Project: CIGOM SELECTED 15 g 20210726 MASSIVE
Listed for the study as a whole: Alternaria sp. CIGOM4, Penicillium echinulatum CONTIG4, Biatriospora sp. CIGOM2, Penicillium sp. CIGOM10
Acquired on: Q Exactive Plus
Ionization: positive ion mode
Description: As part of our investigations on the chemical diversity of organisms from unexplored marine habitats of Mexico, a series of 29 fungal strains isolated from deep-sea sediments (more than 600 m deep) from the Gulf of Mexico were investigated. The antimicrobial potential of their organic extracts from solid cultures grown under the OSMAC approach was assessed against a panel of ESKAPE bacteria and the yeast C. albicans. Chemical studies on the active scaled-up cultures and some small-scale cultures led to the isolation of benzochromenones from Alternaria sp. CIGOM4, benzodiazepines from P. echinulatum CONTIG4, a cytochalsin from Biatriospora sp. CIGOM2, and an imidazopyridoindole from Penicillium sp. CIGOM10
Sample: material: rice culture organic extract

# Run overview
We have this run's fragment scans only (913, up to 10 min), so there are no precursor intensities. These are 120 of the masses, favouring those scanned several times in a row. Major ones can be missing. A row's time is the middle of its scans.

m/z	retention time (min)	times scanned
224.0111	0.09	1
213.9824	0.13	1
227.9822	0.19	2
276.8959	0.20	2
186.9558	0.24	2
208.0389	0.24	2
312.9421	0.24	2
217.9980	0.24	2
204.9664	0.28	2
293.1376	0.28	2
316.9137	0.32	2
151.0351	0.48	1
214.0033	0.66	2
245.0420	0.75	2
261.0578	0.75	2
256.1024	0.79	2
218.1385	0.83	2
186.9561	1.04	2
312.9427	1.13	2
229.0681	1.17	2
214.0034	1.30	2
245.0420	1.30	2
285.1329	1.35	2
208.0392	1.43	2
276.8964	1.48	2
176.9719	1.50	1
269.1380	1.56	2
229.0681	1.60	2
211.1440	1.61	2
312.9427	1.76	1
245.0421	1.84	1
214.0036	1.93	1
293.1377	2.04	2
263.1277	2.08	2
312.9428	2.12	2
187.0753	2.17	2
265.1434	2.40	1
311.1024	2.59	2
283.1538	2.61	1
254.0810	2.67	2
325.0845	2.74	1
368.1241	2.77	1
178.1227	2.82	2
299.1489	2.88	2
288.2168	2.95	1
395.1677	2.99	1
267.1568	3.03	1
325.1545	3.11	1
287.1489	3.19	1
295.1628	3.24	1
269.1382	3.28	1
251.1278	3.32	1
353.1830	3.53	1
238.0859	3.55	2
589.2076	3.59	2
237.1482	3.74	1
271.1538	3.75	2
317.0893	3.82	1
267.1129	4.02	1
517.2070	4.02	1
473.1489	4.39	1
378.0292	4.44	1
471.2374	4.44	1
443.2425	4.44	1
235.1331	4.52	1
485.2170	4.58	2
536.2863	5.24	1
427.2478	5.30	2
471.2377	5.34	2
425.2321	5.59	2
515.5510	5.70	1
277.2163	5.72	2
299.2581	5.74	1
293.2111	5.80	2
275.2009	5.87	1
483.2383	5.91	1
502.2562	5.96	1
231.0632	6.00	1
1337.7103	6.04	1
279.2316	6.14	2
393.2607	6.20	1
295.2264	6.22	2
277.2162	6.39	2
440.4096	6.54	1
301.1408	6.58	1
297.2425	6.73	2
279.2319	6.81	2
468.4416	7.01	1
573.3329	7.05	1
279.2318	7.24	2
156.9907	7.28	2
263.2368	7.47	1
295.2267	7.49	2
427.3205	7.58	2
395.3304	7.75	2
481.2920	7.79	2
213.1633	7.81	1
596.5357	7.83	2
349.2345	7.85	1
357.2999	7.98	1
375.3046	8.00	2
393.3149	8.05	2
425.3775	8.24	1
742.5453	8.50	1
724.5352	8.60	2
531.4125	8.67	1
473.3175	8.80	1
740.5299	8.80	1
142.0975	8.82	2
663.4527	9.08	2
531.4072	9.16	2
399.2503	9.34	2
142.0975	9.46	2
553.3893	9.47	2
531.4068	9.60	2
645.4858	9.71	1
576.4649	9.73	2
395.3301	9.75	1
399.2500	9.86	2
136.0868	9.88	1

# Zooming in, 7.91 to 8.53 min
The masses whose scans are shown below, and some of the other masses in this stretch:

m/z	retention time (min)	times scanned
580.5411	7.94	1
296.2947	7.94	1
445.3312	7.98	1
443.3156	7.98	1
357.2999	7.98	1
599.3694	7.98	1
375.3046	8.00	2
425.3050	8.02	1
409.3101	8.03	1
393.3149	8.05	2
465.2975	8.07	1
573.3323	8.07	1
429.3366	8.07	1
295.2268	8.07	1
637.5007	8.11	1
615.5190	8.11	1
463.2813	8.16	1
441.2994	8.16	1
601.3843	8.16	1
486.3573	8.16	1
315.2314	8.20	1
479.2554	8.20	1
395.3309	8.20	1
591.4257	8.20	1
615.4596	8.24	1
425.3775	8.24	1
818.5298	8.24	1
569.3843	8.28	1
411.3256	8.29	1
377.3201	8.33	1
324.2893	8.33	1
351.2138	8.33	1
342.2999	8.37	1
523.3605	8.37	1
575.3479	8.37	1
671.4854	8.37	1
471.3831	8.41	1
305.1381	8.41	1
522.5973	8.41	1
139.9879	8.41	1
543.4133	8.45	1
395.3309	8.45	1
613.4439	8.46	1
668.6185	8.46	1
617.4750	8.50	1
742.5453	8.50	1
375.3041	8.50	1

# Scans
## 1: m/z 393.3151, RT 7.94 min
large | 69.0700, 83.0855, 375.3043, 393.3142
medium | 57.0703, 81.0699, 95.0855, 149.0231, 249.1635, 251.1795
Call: Composition C28H41O+; not identified further.
Peaks: 393.3142: C28H41O+ (precursor) | 375.3043: C28H39+ | 251.1795: C19H23+ | 249.1635: C19H21+ | 95.0855: C7H11+ | 83.0855: C6H11+ | 81.0699: C6H9+ | 69.0700: C5H9+ | 57.0703: C4H9+

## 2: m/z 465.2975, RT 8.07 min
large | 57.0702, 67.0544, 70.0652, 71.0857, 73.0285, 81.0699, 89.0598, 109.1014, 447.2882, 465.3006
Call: Precursor loses H2O to 447.2882. Fragments with one fitting formula: 109.1014 C8H13+, 89.0598 C4H9O2+, 81.0699 C6H9+, 73.0285 C3H5O2+, 71.0857 C5H11+, 70.0652 C4H8N+, 67.0544 C5H7+, 57.0702 C4H9+.

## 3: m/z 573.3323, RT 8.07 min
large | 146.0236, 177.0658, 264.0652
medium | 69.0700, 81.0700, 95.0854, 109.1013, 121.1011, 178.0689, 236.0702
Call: Fragments with one fitting formula: 121.1011 C9H13+, 109.1013 C8H13+, 95.0854 C7H11+, 81.0700 C6H9+, 69.0700 C5H9+.

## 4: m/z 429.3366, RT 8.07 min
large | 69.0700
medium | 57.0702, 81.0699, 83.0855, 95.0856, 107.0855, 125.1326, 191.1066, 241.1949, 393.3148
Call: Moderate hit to Ergosterol peroxide, CC(C)C(C)C=CC(C)C1CCC2C1(C)CCC1C23C=CC2(CC(O)CCC12C)OO3; C28H44O3 as [M+H]+. The formula is firmer than the structure. Compound class: Lipids and lipid-like molecules > Steroids and steroid derivatives.
Peaks: 393.3148: C28H41O+ | 191.1066: C12H15O2+ | 107.0855: C8H11+ | 95.0856: C7H11+ | 83.0855: C6H11+ | 81.0699: C6H9+ | 69.0700: C5H9+ | 57.0702: C4H9+

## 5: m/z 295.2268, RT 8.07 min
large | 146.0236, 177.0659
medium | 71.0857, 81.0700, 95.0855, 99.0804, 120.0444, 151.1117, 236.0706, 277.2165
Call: Composition C18H31O3+; not identified further. Much of the strong signal is not assigned to this ion.

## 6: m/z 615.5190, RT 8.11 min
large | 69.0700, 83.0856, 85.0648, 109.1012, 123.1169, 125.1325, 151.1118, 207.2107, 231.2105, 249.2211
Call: Formula only (level 4): C36H70O7, [M+H]+.
Peaks: 249.2211: C17H29O+ | 231.2105: C17H27+ | 207.2107: C15H27+ | 151.1118: C10H15O+ | 125.1325: C9H17+ | 123.1169: C9H15+ | 109.1012: C8H13+ | 85.0648: C5H9O+ | 83.0856: C6H11+ | 69.0700: C5H9+

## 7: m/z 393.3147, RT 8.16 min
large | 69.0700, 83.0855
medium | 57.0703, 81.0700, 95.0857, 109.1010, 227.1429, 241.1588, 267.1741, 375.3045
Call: Comes out with scan 4, and together they fit one molecule, C28H44O3, as [M+H]+ there and [M+H-2H2O]+ here. That would make the ion C28H41O+.
Peaks: 375.3045: C28H39+ | 267.1741: C19H23O+ | 241.1588: C17H21O+ | 227.1429: C16H19O+ | 109.1010: C8H13+ | 95.0857: C7H11+ | 83.0855: C6H11+ | 81.0700: C6H9+ | 69.0700: C5H9+ | 57.0703: C4H9+

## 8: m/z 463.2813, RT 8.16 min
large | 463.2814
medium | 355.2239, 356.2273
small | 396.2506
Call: Likely formula C28H40O4 ([M+Na]+, ion C28H40NaO4+).
Peaks: 463.2814: C28H40NaO4+ (precursor) | 355.2239: C21H32NaO3+
Structure candidates for C28H40O4 [M+Na]+, most likely first: Jiangxienone, CC(C)C(C)C=CC(C)C1CCC2C(=CC(=O)OC3(C)CCC=CC3=O)C(=O)CCC21C, p=48% | other, p=52%

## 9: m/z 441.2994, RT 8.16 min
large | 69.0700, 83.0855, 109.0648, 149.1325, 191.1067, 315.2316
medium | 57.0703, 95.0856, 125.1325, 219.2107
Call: Elutes with scan 8, and the two masses fit one molecule, C28H40O4, as [M+Na]+ there and [M+H]+ here. The ion is then C28H41O4+.
Peaks: 315.2316: C21H31O2+ | 219.2107: C16H27+ | 191.1067: C12H15O2+ | 149.1325: C11H17+ | 125.1325: C9H17+ | 109.0648: C7H9O+ | 95.0856: C7H11+ | 83.0855: C6H11+ | 69.0700: C5H9+ | 57.0703: C4H9+

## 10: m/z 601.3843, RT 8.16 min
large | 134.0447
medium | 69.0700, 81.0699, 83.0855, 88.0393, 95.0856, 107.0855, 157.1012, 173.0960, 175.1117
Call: Ion formula probably C34H53N2O7+.
Peaks: 175.1117: C12H15O+ | 173.0960: C12H13O+ | 157.1012: C12H13+ | 134.0447: C4H8NO4+ | 107.0855: C8H11+ | 95.0856: C7H11+ | 88.0393: C3H6NO2+ | 83.0855: C6H11+ | 81.0699: C6H9+ | 69.0700: C5H9+

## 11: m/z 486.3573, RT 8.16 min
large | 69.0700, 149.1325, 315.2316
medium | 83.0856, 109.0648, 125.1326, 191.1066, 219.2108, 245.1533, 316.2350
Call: Ranked ion formulas (unconfirmed): C30H48NO4+ 0.89. If C30H48NO4+: peaks explained: 315.2316 C21H31O2+, 245.1533 C16H21O2+, 219.2108 C16H27+, 191.1066 C12H15O2+, 149.1325 C11H17+, 125.1326 C9H17+, 109.0648 C7H9O+, 83.0856 C6H11+, 69.0700 C5H9+.

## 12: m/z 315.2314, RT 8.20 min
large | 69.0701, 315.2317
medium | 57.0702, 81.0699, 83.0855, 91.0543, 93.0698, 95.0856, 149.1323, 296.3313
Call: Composition C21H31O2+; not identified further.
Peaks: 315.2317: C21H31O2+ (precursor) | 149.1323: C11H17+ | 95.0856: C7H11+ | 93.0698: C7H9+ | 91.0543: C7H7+ | 83.0855: C6H11+ | 81.0699: C6H9+ | 69.0701: C5H9+ | 57.0702: C4H9+

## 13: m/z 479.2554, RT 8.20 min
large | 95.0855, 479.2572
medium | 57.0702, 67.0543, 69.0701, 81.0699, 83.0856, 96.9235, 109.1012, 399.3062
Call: Elutes with scan 8, and together they fit one molecule, C28H40O4, as [M+Na]+ there and [M+K]+ here. The ion is then C28H40KO4+.
Peaks: 479.2572: C28H40KO4+ (precursor) | 109.1012: C8H13+ | 95.0855: C7H11+ | 83.0856: C6H11+ | 81.0699: C6H9+ | 69.0701: C5H9+ | 67.0543: C5H7+ | 57.0702: C4H9+

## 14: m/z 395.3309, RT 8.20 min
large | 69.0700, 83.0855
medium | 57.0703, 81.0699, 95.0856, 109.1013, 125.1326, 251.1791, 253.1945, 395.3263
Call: Composition C28H43O+; not identified further. Class: Steroids and steroid derivatives.
Peaks: 395.3263: C28H43O+ (precursor) | 253.1945: C19H25+ | 251.1791: C19H23+ | 125.1326: C9H17+ | 109.1013: C8H13+ | 95.0856: C7H11+ | 83.0855: C6H11+ | 81.0699: C6H9+ | 69.0700: C5H9+ | 57.0703: C4H9+

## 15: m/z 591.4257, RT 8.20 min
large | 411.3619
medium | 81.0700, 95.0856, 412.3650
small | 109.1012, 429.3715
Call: [M+H]+ of C35H58O7; a weak lead is CCC(CCC(C)C1CCC2C3C(=O)C=C4CC(OC5OC(CO)C(O)C(O)C5O)CCC4(C)C3CCC12C)C(C)C or something close to it. Class: Steroids and steroid derivatives.
Peaks: 429.3715: C29H49O2+ | 411.3619: C29H47O+ | 109.1012: C8H13+ | 95.0856: C7H11+ | 81.0700: C6H9+

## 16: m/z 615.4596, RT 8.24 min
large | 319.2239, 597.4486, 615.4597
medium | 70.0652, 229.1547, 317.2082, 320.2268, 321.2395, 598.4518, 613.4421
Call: Precursor loses H2O to 597.4486. Fragments with one fitting formula: 70.0652 C4H8N+.

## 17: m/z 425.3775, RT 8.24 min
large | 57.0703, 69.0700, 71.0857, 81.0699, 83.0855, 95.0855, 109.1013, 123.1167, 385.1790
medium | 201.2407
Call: Composition C30H49O+; not identified further.
Peaks: 123.1167: C9H15+ | 109.1013: C8H13+ | 95.0855: C7H11+ | 83.0855: C6H11+ | 81.0699: C6H9+ | 71.0857: C5H11+ | 69.0700: C5H9+ | 57.0703: C4H9+

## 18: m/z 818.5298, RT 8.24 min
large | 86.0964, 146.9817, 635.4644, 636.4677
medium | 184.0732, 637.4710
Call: A weak lead: PC 36:5;O, C44H78NO9P, [M+Na]+.
Peaks: 146.9817: C2H5NaO4P+ | 86.0964: C5H12N+

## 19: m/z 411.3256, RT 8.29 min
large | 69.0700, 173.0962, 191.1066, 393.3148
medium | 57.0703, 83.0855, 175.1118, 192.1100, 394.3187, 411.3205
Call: Ion formula probably C28H43O2+. Another ion of the same compound would help confirm this.
Peaks: 393.3148: C28H41O+ | 191.1066: C12H15O2+ | 175.1118: C12H15O+ | 173.0962: C12H13O+ | 83.0855: C6H11+ | 69.0700: C5H9+ | 57.0703: C4H9+

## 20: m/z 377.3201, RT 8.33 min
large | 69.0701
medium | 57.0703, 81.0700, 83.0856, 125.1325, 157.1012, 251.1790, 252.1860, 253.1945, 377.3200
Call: Composition C28H41+; not identified further. Class: Steroids and steroid derivatives.
Peaks: 377.3200: C28H41+ (precursor) | 253.1945: C19H25+ | 251.1790: C19H23+ | 157.1012: C12H13+ | 125.1325: C9H17+ | 83.0856: C6H11+ | 81.0700: C6H9+ | 69.0701: C5H9+ | 57.0703: C4H9+

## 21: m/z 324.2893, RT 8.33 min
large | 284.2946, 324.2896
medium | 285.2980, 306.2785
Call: Composition C20H38NO2+; not identified further.
Peaks: 324.2896: C20H38NO2+ (precursor) | 306.2785: C20H36NO+

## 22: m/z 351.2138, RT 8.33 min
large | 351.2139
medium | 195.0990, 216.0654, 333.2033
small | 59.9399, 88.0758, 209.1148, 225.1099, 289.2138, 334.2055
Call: Ion formula probably C18H32NaO5+.
Peaks: 351.2139: C18H32NaO5+ (precursor) | 333.2033: C18H30NaO4+ | 289.2138: C17H30NaO2+ | 225.1099: C10H18NaO4+ | 209.1148: C10H18NaO3+ | 195.0990: C9H16NaO3+

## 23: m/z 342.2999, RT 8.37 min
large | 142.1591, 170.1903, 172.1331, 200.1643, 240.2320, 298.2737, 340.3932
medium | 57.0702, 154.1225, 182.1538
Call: Ion formula probably C20H40NO3+.
Peaks: 298.2737: C18H36NO2+ | 240.2320: C15H30NO+ | 200.1643: C11H22NO2+ | 182.1538: C11H20NO+ | 172.1331: C9H18NO2+ | 170.1903: C11H24N+ | 154.1225: C9H16NO+ | 142.1591: C9H20N+ | 57.0702: C4H9+

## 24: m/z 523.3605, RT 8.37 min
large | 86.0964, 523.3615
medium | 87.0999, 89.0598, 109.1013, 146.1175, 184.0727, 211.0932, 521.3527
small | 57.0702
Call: Fragments with one fitting formula: 146.1175 C7H16NO2+, 109.1013 C8H13+, 89.0598 C4H9O2+, 86.0964 C5H12N+, 57.0702 C4H9+.

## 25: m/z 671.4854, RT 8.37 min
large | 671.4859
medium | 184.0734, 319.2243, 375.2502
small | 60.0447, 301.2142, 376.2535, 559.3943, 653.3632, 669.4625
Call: Fragments with one fitting formula: 60.0447 C2H6NO+.

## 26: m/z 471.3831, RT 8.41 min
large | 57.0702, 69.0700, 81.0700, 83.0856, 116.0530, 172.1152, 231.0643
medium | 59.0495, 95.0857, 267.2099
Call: Ion formula probably C31H51O3+.
Peaks: 267.2099: C20H27+ | 95.0857: C7H11+ | 83.0856: C6H11+ | 81.0700: C6H9+ | 69.0700: C5H9+ | 59.0495: C3H7O+ | 57.0702: C4H9+

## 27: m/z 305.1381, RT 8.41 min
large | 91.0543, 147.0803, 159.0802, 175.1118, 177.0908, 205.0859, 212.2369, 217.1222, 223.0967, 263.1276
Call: Ion formula probably C17H21O5+.
Peaks: 263.1276: C15H19O4+ | 223.0967: C12H15O4+ | 217.1222: C14H17O2+ | 205.0859: C12H13O3+ | 177.0908: C11H13O2+ | 175.1118: C12H15O+ | 159.0802: C11H11O+ | 147.0803: C10H11O+ | 91.0543: C7H7+

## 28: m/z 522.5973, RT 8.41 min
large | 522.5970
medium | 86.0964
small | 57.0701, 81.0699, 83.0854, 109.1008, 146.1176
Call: Composition C36H76N+; not identified further.
Peaks: 522.5970: C36H76N+ (precursor) | 86.0964: C5H12N+ | 83.0854: C6H11+ | 57.0701: C4H9+

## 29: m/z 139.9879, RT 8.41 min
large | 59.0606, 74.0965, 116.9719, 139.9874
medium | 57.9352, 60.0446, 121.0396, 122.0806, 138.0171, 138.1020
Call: No confident match or formula.

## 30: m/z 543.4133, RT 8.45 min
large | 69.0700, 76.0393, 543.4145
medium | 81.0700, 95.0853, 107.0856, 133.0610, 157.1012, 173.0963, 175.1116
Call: Fragments with one fitting formula: 157.1012 C12H13+, 107.0856 C8H11+, 95.0853 C7H11+, 81.0700 C6H9+, 76.0393 C2H6NO2+, 69.0700 C5H9+.

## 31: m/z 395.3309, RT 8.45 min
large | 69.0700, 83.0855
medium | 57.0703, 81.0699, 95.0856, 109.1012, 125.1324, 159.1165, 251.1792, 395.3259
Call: Composition C28H43O+; not identified further. Class: Steroids and steroid derivatives.
Peaks: 251.1792: C19H23+ | 159.1165: C12H15+ | 125.1324: C9H17+ | 109.1012: C8H13+ | 95.0856: C7H11+ | 83.0855: C6H11+ | 81.0699: C6H9+ | 69.0700: C5H9+ | 57.0703: C4H9+

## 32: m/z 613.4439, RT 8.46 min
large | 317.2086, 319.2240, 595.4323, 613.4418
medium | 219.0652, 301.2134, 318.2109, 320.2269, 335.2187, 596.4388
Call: Ranked ion formulas (unconfirmed): C36H62NaO6+ 0.32.

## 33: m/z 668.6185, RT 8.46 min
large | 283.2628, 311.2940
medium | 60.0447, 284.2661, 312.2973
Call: Composition C41H82NO5+; not identified further. Class: Glycerolipids.
Peaks: 311.2940: C20H39O2+ | 283.2628: C18H35O2+

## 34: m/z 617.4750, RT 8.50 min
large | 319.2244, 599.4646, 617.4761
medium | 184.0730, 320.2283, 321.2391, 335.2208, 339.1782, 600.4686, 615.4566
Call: Likely formula C36H66O6 ([M+Na]+, ion C36H66NaO6+).
Peaks: 617.4761: C36H66NaO6+ (precursor) | 599.4646: C36H64NaO5+ | 339.1782: C16H28NaO6+ | 335.2208: C20H31O4+ | 321.2391: C18H34NaO3+ | 319.2244: C18H32NaO3+

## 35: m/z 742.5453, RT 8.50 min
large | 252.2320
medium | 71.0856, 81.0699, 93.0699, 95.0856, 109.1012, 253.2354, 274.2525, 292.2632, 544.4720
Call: A weak lead: HexCer 35:3;O4, C41H75NO10, [M+H]+.
Peaks: 544.4720: C35H62NO3+ | 292.2632: C19H34NO+ | 274.2525: C19H32N+ | 252.2320: C16H30NO+ | 109.1012: C8H13+ | 95.0856: C7H11+ | 93.0699: C7H9+ | 81.0699: C6H9+ | 71.0856: C5H11+

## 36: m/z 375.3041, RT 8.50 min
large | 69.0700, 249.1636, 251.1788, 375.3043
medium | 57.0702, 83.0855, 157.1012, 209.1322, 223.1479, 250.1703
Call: Composition C28H39+; not identified further.
Peaks: 375.3043: C28H39+ (precursor) | 251.1788: C19H23+ | 249.1636: C19H21+ | 223.1479: C17H19+ | 209.1322: C16H17+ | 157.1012: C12H13+ | 83.0855: C6H11+ | 69.0700: C5H9+ | 57.0702: C4H9+

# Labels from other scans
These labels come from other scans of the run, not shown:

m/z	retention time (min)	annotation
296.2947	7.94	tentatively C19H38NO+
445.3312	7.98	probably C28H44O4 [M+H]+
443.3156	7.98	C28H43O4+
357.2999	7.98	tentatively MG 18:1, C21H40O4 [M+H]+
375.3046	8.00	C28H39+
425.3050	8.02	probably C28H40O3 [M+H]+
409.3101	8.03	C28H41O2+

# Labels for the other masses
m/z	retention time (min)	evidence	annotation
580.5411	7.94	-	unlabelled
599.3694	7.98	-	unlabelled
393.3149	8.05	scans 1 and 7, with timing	probably [M+H-2H2O]+ of the molecule that gives 429.3366 (tentatively Ergosterol peroxide or an isomer)
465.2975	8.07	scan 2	unlabelled
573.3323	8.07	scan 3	unlabelled
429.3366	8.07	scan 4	tentatively Ergosterol peroxide or an isomer, C28H44O3 [M+H]+
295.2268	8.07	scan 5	probably C18H31O3+ (the spectrum may be mixed)
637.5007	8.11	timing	probably [M+Na]+ of the molecule that gives 615.5190 (C36H70O7)
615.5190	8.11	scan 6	probably C36H70O7 [M+H]+
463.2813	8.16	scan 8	probably C28H40O4 [M+Na]+
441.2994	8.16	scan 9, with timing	probably [M+H]+ of the molecule that gives 463.2813 (C28H40O4)
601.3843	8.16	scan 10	tentatively C34H53N2O7+
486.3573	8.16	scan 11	unlabelled
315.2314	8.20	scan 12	C21H31O2+
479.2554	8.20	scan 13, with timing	probably [M+K]+ of the molecule that gives 463.2813 (C28H40O4)
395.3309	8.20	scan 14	C28H43O+
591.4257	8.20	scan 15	tentatively CCC(CCC(C)C1CCC2C3C(=O)C=C4CC(OC5OC(CO)C(O)C(O)C5O)CCC4(C)C3CCC12C)C(C)C or an isomer, C35H58O7 [M+H]+
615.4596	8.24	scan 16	unlabelled
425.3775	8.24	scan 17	C30H49O+
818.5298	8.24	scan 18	tentatively PC 36:5;O, C44H78NO9P [M+Na]+
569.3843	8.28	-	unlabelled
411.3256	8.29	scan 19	tentatively C28H43O2+
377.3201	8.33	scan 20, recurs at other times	C28H41+ (perhaps background, or a peak's tail)
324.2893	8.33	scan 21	C20H38NO2+
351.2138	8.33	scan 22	tentatively C18H32NaO5+
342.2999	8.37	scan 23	tentatively C20H40NO3+
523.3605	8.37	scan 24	unlabelled
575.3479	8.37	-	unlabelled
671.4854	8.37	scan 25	unlabelled
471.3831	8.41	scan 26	tentatively C31H51O3+
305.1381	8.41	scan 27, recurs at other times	tentatively C17H21O5+ (perhaps background, or a peak's tail)
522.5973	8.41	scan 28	C36H76N+
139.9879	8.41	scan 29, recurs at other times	unlabelled (perhaps background, or a peak's tail)
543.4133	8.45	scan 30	unlabelled
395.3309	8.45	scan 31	C28H43O+
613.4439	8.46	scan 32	unlabelled
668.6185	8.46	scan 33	C41H82NO5+
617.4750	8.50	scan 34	probably C36H66O6 [M+Na]+
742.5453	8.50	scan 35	tentatively HexCer 35:3;O4, C41H75NO10 [M+H]+
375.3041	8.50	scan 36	C28H39+

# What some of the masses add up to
- At 8.07 min, 2 masses probably come from one molecule, tentatively Ergosterol peroxide or an isomer (C28H44O3): 429.3366 [M+H]+ and 393.3149 [M+H-2H2O]+.
- At 8.11 min, 2 masses probably come from one molecule, C36H70O7: 615.5190 [M+H]+ and 637.5007 [M+Na]+.
- At 8.16 min, 3 masses probably come from one molecule, C28H40O4: 463.2813 [M+Na]+, 441.2994 [M+H]+ and 479.2554 [M+K]+.